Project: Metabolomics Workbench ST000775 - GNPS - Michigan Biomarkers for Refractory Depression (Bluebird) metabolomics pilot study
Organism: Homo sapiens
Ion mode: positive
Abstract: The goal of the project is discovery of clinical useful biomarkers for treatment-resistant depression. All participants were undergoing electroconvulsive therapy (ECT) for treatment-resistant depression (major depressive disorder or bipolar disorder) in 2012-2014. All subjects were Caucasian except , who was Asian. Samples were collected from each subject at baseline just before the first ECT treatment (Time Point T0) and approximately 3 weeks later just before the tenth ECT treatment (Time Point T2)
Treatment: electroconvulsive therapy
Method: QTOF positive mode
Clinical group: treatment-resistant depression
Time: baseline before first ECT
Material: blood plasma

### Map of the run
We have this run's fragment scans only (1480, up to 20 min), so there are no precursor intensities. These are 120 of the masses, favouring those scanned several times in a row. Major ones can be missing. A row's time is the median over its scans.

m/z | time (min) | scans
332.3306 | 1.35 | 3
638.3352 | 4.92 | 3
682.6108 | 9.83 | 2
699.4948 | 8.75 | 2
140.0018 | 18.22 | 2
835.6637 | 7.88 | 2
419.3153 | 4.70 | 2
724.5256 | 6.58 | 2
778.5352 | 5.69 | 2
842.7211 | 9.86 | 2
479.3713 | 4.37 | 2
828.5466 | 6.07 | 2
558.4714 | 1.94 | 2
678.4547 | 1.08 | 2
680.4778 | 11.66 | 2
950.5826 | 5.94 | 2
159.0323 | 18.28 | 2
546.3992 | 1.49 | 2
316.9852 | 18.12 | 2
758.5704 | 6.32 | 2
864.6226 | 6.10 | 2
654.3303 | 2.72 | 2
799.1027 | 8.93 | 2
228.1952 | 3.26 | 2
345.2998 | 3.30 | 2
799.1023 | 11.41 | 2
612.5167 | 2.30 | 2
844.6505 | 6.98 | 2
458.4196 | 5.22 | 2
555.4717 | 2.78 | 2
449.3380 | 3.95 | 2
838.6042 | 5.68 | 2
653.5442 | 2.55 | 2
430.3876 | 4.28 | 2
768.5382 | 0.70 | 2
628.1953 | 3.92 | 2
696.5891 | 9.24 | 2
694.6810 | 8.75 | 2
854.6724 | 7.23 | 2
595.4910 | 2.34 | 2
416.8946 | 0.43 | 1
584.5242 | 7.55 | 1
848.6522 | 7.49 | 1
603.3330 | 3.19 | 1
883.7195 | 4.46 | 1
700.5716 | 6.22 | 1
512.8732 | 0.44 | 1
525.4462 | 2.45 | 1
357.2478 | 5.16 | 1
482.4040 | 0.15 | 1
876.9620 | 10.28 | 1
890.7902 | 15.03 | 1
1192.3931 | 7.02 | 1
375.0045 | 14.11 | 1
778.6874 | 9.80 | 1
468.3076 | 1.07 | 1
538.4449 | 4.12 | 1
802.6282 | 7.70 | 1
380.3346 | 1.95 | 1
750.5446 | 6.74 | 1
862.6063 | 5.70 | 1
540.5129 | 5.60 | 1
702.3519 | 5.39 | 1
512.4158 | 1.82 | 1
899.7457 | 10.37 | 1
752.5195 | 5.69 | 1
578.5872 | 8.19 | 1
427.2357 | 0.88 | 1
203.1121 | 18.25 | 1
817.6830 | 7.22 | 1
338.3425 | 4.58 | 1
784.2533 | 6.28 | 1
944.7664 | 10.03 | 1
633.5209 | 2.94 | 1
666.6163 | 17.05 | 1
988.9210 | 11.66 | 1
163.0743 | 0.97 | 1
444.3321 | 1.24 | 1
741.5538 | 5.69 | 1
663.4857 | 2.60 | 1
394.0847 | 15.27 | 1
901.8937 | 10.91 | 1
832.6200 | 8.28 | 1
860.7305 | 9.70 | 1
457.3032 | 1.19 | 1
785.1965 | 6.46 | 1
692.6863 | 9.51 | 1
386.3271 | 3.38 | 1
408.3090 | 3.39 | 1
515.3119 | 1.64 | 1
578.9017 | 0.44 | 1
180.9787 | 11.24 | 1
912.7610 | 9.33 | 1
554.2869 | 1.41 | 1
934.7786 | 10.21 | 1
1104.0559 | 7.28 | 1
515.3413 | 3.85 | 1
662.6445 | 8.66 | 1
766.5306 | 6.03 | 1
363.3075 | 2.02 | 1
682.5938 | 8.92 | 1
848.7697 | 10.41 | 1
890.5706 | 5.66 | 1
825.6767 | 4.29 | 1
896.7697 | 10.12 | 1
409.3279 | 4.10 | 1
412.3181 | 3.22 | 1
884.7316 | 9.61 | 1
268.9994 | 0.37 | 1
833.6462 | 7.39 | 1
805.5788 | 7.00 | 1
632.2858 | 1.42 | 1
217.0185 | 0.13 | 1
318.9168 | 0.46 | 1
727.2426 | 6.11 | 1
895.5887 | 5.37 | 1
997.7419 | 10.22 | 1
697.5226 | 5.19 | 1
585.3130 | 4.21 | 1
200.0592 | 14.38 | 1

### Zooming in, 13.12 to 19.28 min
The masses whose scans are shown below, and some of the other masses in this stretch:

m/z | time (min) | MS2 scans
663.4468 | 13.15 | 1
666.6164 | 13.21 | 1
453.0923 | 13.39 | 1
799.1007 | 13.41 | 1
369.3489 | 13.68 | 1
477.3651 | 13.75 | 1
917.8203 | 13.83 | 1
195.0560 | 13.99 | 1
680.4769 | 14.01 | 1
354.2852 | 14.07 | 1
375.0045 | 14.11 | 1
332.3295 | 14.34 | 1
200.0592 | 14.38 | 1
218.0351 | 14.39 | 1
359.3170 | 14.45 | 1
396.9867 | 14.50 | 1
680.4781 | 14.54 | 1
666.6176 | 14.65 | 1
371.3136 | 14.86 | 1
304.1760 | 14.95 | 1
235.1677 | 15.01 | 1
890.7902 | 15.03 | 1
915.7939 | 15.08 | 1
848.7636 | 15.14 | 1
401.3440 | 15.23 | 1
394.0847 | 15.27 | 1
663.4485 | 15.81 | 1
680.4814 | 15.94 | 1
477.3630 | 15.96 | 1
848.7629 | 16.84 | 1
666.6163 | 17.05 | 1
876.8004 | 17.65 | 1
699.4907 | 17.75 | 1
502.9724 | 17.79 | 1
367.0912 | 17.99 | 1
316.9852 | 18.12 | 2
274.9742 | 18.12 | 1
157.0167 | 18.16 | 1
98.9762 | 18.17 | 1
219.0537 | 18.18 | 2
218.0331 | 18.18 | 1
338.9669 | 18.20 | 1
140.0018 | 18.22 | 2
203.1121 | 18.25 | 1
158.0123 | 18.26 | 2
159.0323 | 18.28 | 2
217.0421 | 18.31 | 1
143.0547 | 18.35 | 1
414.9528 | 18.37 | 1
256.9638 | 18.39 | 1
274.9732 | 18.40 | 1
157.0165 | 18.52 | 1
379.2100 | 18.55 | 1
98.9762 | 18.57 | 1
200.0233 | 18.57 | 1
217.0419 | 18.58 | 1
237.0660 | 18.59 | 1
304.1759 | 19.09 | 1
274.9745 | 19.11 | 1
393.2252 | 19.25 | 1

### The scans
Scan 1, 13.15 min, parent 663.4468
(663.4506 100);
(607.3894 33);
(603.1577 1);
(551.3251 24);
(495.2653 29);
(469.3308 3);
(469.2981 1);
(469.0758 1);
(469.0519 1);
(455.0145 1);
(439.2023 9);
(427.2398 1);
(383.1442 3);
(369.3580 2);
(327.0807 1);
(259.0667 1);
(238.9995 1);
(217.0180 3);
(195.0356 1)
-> Tris(2,4-di-tert-butylphenyl)phosphate, CC(C)(C)c1ccc(OP(=O)(Oc2ccc(C(C)(C)C)cc2C(C)(C)C)Oc2ccc(C(C)(C)C)cc2C(C)(C)C)c(C(C)(C)C)c1 or a close isomer (C42H63O4P, [M+H]+). Class: Organic phosphoric acids and derivatives.
Chance of each structure for C42H63O4P [M+H]+: Tris(2,4-di-tert-butylphenyl)phosphate, CC(C)(C)c1ccc(OP(=O)(Oc2ccc(C(C)(C)C)cc2C(C)(C)C)Oc2ccc(C(C)(C)C)cc2C(C)(C)C)c(C(C)(C)C)c1 (0.47); other (0.53)
Peak formulas, by exact mass: 439.2023: C26H32O4P+; 495.2653: C30H40O4P+; 551.3251: C34H48O4P+; 607.3894: C38H56O4P+ (C4H8 lost); 663.4506: precursor

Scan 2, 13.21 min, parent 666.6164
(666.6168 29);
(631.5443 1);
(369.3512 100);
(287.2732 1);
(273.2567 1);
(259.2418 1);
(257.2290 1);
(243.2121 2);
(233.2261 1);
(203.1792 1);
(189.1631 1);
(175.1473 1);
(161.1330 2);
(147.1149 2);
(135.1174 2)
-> CE 18:2, C45H76O2, [M+NH4]+; cholesteryl ester by its class-specific fragments.
Peak formulas, by exact mass: 369.3512: C27H45+; 666.6168: precursor

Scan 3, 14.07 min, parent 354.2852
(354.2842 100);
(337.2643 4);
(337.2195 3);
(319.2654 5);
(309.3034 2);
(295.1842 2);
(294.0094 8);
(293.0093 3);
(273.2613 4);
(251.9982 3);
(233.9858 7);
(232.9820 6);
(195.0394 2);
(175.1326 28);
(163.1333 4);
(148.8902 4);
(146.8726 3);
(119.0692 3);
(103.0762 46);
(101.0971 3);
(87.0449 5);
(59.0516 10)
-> Fragments with one fitting formula: 163.1333 C8H19O3+, 119.0692 C5H11O3+, 103.0762 C5H11O2+, 101.0971 C6H13O+, 87.0449 C4H7O2+.

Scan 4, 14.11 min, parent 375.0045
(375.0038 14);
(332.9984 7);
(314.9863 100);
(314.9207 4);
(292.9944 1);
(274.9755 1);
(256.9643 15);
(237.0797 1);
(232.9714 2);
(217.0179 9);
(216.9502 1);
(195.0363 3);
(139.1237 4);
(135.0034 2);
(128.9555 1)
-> Reads as inorganic or metal-containing ion.

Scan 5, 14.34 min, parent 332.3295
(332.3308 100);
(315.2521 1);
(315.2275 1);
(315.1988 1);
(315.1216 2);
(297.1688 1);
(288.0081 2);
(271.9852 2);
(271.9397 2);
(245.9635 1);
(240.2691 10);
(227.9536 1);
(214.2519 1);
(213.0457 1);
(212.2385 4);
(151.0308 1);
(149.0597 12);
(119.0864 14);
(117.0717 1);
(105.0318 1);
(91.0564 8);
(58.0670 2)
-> Best ion formula, uncertain: C23H42N+.

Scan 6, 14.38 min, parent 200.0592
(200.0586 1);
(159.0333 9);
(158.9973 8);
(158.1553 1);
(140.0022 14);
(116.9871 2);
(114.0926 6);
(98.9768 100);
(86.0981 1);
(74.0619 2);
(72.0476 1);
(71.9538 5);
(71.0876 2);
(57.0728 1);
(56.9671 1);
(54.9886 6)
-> Probably not a sample metabolite as such: calcium adduct ion, CaC7H14NO3+.

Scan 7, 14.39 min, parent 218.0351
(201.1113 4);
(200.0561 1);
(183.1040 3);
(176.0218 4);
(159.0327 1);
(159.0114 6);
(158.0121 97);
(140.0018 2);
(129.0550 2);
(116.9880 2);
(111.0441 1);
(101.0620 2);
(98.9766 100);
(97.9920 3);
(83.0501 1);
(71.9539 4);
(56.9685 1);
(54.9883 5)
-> Probably not a sample metabolite as such: calcium adduct ion, CaC6H12NO5+.

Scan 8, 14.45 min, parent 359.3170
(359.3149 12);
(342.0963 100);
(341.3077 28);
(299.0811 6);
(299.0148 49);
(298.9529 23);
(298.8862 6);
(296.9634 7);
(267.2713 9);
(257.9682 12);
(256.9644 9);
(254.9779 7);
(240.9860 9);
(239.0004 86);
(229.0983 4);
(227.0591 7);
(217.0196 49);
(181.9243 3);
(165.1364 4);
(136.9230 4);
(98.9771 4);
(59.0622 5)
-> Composition C21H43O4+; not identified further.

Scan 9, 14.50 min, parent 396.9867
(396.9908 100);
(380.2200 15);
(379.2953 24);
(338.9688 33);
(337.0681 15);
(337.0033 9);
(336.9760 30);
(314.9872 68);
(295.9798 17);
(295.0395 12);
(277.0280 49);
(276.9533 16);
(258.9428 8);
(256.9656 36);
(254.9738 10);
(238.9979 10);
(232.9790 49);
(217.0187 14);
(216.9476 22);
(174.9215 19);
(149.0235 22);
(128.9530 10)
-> Reads as inorganic or metal-containing ion.

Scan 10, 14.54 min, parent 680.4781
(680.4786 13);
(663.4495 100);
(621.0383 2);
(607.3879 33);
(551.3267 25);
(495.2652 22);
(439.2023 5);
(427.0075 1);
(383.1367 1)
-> [M+NH4]+ of C42H63O4P; probably Tris(2,4-di-tert-butylphenyl)phosphate, CC(C)(C)c1ccc(OP(=O)(Oc2ccc(C(C)(C)C)cc2C(C)(C)C)Oc2ccc(C(C)(C)C)cc2C(C)(C)C)c(C(C)(C)C)c1 or a near isomer. Class: Organic phosphoric acids and derivatives.
Chance of each structure for C42H63O4P [M+NH4]+: Tris(2,4-di-tert-butylphenyl)phosphate, CC(C)(C)c1ccc(OP(=O)(Oc2ccc(C(C)(C)C)cc2C(C)(C)C)Oc2ccc(C(C)(C)C)cc2C(C)(C)C)c(C(C)(C)C)c1 (0.36); tris(3,5-ditert-butylphenyl) phosphate, CC(C)(C)c1cc(OP(=O)(Oc2cc(C(C)(C)C)cc(C(C)(C)C)c2)Oc2cc(C(C)(C)C)cc(C(C)(C)C)c2)cc(C(C)(C)C)c1 (0.04); other (0.60)
Peak formulas, by exact mass: 439.2023: C26H32O4P+; 495.2652: C30H40O4P+; 551.3267: C34H48O4P+; 607.3879: C38H56O4P+ (C4H11N lost); 663.4495: C42H64O4P+ (NH3 lost); 680.4786: precursor

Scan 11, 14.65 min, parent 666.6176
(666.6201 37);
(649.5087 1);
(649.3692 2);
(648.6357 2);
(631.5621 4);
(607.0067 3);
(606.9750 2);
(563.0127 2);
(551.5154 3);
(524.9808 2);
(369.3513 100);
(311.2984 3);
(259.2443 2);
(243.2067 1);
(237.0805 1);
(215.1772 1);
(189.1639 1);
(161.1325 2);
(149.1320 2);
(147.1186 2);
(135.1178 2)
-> Lipid: CE 18:2 (C45H76O2, [M+NH4]+). Double-bond position and branching are not determined.
Peak formulas, by exact mass: 369.3513: C27H45+; 666.6201: precursor

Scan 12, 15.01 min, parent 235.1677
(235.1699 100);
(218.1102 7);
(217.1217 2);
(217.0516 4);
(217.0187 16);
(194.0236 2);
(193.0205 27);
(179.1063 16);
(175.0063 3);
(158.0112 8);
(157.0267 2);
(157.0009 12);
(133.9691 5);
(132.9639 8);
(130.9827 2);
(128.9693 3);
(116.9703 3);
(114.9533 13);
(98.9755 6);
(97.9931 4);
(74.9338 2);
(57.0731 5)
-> Likely formula C15H22O2 ([M+H]+, ion C15H23O2+).

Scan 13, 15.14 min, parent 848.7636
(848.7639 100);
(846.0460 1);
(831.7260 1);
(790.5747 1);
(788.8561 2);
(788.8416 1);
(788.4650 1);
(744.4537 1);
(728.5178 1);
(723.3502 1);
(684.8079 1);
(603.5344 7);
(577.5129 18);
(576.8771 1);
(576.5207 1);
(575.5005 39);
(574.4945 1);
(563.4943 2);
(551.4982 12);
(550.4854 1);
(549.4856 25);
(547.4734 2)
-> [M+NH4]+ of TG 50:2, C53H98O6 (rule-based lipid annotation).
Peak formulas, by exact mass: 549.4856: C35H65O4+; 575.5005: C37H67O4+; 603.5344: C39H71O4+; 848.7639: precursor

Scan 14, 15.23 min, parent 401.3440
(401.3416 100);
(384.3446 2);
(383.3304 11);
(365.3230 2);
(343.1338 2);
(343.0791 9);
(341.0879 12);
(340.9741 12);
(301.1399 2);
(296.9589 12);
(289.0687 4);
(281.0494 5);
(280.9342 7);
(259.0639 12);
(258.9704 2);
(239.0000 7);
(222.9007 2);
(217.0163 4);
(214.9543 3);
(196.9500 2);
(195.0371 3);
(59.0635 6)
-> Precursor loses 2 H2O to 365.3230.

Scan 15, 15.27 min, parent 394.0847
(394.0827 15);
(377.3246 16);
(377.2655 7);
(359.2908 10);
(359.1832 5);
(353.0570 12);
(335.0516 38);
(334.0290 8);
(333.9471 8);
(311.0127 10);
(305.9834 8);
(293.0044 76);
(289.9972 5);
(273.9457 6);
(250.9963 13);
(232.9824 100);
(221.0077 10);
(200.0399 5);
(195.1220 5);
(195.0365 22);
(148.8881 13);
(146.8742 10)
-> Ranked ion formulas (unconfirmed): C14H17N3NaO9+, score 0.08.

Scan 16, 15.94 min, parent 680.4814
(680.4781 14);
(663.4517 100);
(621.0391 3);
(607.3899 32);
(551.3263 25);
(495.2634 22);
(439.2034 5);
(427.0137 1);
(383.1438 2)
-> [M+NH4]+ of C42H63O4P; probably Tris(2,4-di-tert-butylphenyl)phosphate, CC(C)(C)c1ccc(OP(=O)(Oc2ccc(C(C)(C)C)cc2C(C)(C)C)Oc2ccc(C(C)(C)C)cc2C(C)(C)C)c(C(C)(C)C)c1 or a near isomer. Class: Organic phosphoric acids and derivatives.
Chance of each structure for C42H63O4P [M+NH4]+: Tris(2,4-di-tert-butylphenyl)phosphate, CC(C)(C)c1ccc(OP(=O)(Oc2ccc(C(C)(C)C)cc2C(C)(C)C)Oc2ccc(C(C)(C)C)cc2C(C)(C)C)c(C(C)(C)C)c1 (0.36); tris(3,5-ditert-butylphenyl) phosphate, CC(C)(C)c1cc(OP(=O)(Oc2cc(C(C)(C)C)cc(C(C)(C)C)c2)Oc2cc(C(C)(C)C)cc(C(C)(C)C)c2)cc(C(C)(C)C)c1 (0.04); other (0.60)
Peak formulas, by exact mass: 439.2034: C26H32O4P+; 495.2634: C30H40O4P+; 551.3263: C34H48O4P+; 607.3899: C38H56O4P+ (C4H11N lost); 663.4517: C42H64O4P+ (NH3 lost); 680.4781: precursor

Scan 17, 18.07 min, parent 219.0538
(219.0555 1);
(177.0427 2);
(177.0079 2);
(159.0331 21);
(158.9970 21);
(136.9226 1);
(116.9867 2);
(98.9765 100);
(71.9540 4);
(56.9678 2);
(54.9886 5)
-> Reads as metal adduct ion.

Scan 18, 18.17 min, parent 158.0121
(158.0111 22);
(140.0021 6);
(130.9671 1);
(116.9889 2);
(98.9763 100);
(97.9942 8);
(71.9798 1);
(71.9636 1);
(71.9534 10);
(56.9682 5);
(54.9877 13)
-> Reads as inorganic or metal-containing ion.

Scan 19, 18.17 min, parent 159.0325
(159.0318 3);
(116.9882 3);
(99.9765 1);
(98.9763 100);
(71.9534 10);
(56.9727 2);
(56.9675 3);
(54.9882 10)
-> Reads as inorganic or metal-containing ion.

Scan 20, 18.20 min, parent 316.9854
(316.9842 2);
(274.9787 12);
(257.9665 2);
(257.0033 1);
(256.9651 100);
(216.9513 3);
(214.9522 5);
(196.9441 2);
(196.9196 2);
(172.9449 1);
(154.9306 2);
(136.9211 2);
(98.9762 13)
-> Reads as inorganic or metal-containing ion.

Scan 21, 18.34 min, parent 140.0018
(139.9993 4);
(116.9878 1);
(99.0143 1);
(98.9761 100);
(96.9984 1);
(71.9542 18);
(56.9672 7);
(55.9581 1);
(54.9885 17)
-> Reads as inorganic or metal-containing ion.

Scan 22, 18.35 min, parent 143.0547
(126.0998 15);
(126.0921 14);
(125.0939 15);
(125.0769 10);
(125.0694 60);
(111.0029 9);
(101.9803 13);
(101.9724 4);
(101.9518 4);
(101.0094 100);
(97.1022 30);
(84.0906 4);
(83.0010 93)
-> Precursor loses C3H6 to 101.0094.

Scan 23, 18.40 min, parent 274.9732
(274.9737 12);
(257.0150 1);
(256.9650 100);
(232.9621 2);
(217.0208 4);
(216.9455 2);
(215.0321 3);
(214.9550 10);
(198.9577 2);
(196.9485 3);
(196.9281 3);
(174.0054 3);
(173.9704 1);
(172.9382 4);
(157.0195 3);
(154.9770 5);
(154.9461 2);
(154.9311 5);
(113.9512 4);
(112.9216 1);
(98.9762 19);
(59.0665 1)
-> Reads as inorganic or metal-containing ion.

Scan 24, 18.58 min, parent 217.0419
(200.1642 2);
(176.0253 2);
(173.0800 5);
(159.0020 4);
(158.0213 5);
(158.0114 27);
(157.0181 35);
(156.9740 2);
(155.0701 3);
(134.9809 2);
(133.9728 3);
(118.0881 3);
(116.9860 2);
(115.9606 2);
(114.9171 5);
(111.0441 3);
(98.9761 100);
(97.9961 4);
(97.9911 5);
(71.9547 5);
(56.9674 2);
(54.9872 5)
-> Probably not a sample metabolite as such: iron adduct ion, FeC10H13N2+.

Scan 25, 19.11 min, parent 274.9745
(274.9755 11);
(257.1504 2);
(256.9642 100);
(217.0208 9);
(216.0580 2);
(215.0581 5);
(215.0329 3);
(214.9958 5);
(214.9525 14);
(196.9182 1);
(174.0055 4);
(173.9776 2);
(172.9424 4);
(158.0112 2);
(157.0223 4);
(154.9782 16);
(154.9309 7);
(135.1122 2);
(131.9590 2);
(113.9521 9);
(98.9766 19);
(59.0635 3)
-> Reads as inorganic or metal-containing ion.

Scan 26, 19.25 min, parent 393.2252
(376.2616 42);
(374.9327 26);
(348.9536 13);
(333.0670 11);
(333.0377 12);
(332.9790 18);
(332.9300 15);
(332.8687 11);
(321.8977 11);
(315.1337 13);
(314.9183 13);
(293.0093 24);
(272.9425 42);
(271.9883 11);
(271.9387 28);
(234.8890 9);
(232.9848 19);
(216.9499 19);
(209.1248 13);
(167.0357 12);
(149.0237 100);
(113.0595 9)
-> Best ion formula, uncertain: C22H33O6+.

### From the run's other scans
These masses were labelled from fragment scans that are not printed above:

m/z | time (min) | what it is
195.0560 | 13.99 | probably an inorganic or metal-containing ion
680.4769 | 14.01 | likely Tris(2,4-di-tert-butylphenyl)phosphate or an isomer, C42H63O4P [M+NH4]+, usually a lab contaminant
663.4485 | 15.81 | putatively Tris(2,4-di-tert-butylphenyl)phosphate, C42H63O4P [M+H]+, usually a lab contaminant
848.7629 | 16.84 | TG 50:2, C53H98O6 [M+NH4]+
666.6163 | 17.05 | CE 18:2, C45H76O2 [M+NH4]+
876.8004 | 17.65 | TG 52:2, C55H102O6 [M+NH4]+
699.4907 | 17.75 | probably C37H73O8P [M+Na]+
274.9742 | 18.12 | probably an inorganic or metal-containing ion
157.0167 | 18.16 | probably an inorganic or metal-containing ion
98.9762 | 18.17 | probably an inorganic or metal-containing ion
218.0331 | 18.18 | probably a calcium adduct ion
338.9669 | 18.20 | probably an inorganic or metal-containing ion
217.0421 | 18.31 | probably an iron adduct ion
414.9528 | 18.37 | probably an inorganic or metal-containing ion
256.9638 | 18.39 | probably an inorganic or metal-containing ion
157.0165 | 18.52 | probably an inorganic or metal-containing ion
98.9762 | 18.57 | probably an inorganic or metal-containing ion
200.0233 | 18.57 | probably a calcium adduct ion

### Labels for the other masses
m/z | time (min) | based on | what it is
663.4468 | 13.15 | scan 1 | Tris(2,4-di-tert-butylphenyl)phosphate or an isomer, C42H63O4P [M+H]+, usually a lab contaminant
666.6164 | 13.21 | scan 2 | CE 18:2, C45H76O2 [M+NH4]+
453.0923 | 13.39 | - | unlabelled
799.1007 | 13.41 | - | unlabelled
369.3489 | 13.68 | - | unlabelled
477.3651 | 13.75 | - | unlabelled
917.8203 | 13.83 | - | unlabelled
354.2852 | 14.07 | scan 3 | unlabelled
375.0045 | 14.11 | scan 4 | probably an inorganic or metal-containing ion
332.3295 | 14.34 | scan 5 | tentatively C23H42N+
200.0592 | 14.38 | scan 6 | probably a calcium adduct ion
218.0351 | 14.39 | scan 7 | probably a calcium adduct ion
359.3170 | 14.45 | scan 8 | probably C21H43O4+
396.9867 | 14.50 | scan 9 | probably an inorganic or metal-containing ion
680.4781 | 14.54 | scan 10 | likely Tris(2,4-di-tert-butylphenyl)phosphate or an isomer, C42H63O4P [M+NH4]+, usually a lab contaminant
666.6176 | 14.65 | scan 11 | CE 18:2, C45H76O2 [M+NH4]+
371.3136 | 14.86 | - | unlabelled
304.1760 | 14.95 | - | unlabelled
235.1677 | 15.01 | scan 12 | probably C15H22O2 [M+H]+
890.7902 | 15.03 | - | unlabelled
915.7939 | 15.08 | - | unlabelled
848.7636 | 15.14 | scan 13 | TG 50:2, C53H98O6 [M+NH4]+
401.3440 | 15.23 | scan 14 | unlabelled
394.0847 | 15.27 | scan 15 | unlabelled
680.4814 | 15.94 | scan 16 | likely Tris(2,4-di-tert-butylphenyl)phosphate or an isomer, C42H63O4P [M+NH4]+, usually a lab contaminant
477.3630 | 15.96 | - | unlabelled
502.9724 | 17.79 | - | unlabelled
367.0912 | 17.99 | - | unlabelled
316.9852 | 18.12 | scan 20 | probably an inorganic or metal-containing ion
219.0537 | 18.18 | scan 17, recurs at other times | probably a metal adduct ion (perhaps background, or a peak's tail)
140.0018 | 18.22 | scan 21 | probably an inorganic or metal-containing ion
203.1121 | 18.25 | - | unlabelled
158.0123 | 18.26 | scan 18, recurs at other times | probably an inorganic or metal-containing ion (perhaps background, or a peak's tail)
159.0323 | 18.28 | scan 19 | probably an inorganic or metal-containing ion
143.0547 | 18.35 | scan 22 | unlabelled
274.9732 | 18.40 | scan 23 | probably an inorganic or metal-containing ion
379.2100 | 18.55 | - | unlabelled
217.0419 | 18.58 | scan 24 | probably an iron adduct ion
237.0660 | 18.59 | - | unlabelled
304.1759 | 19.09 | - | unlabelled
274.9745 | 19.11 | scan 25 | probably an inorganic or metal-containing ion
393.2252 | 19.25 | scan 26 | tentatively C22H33O6+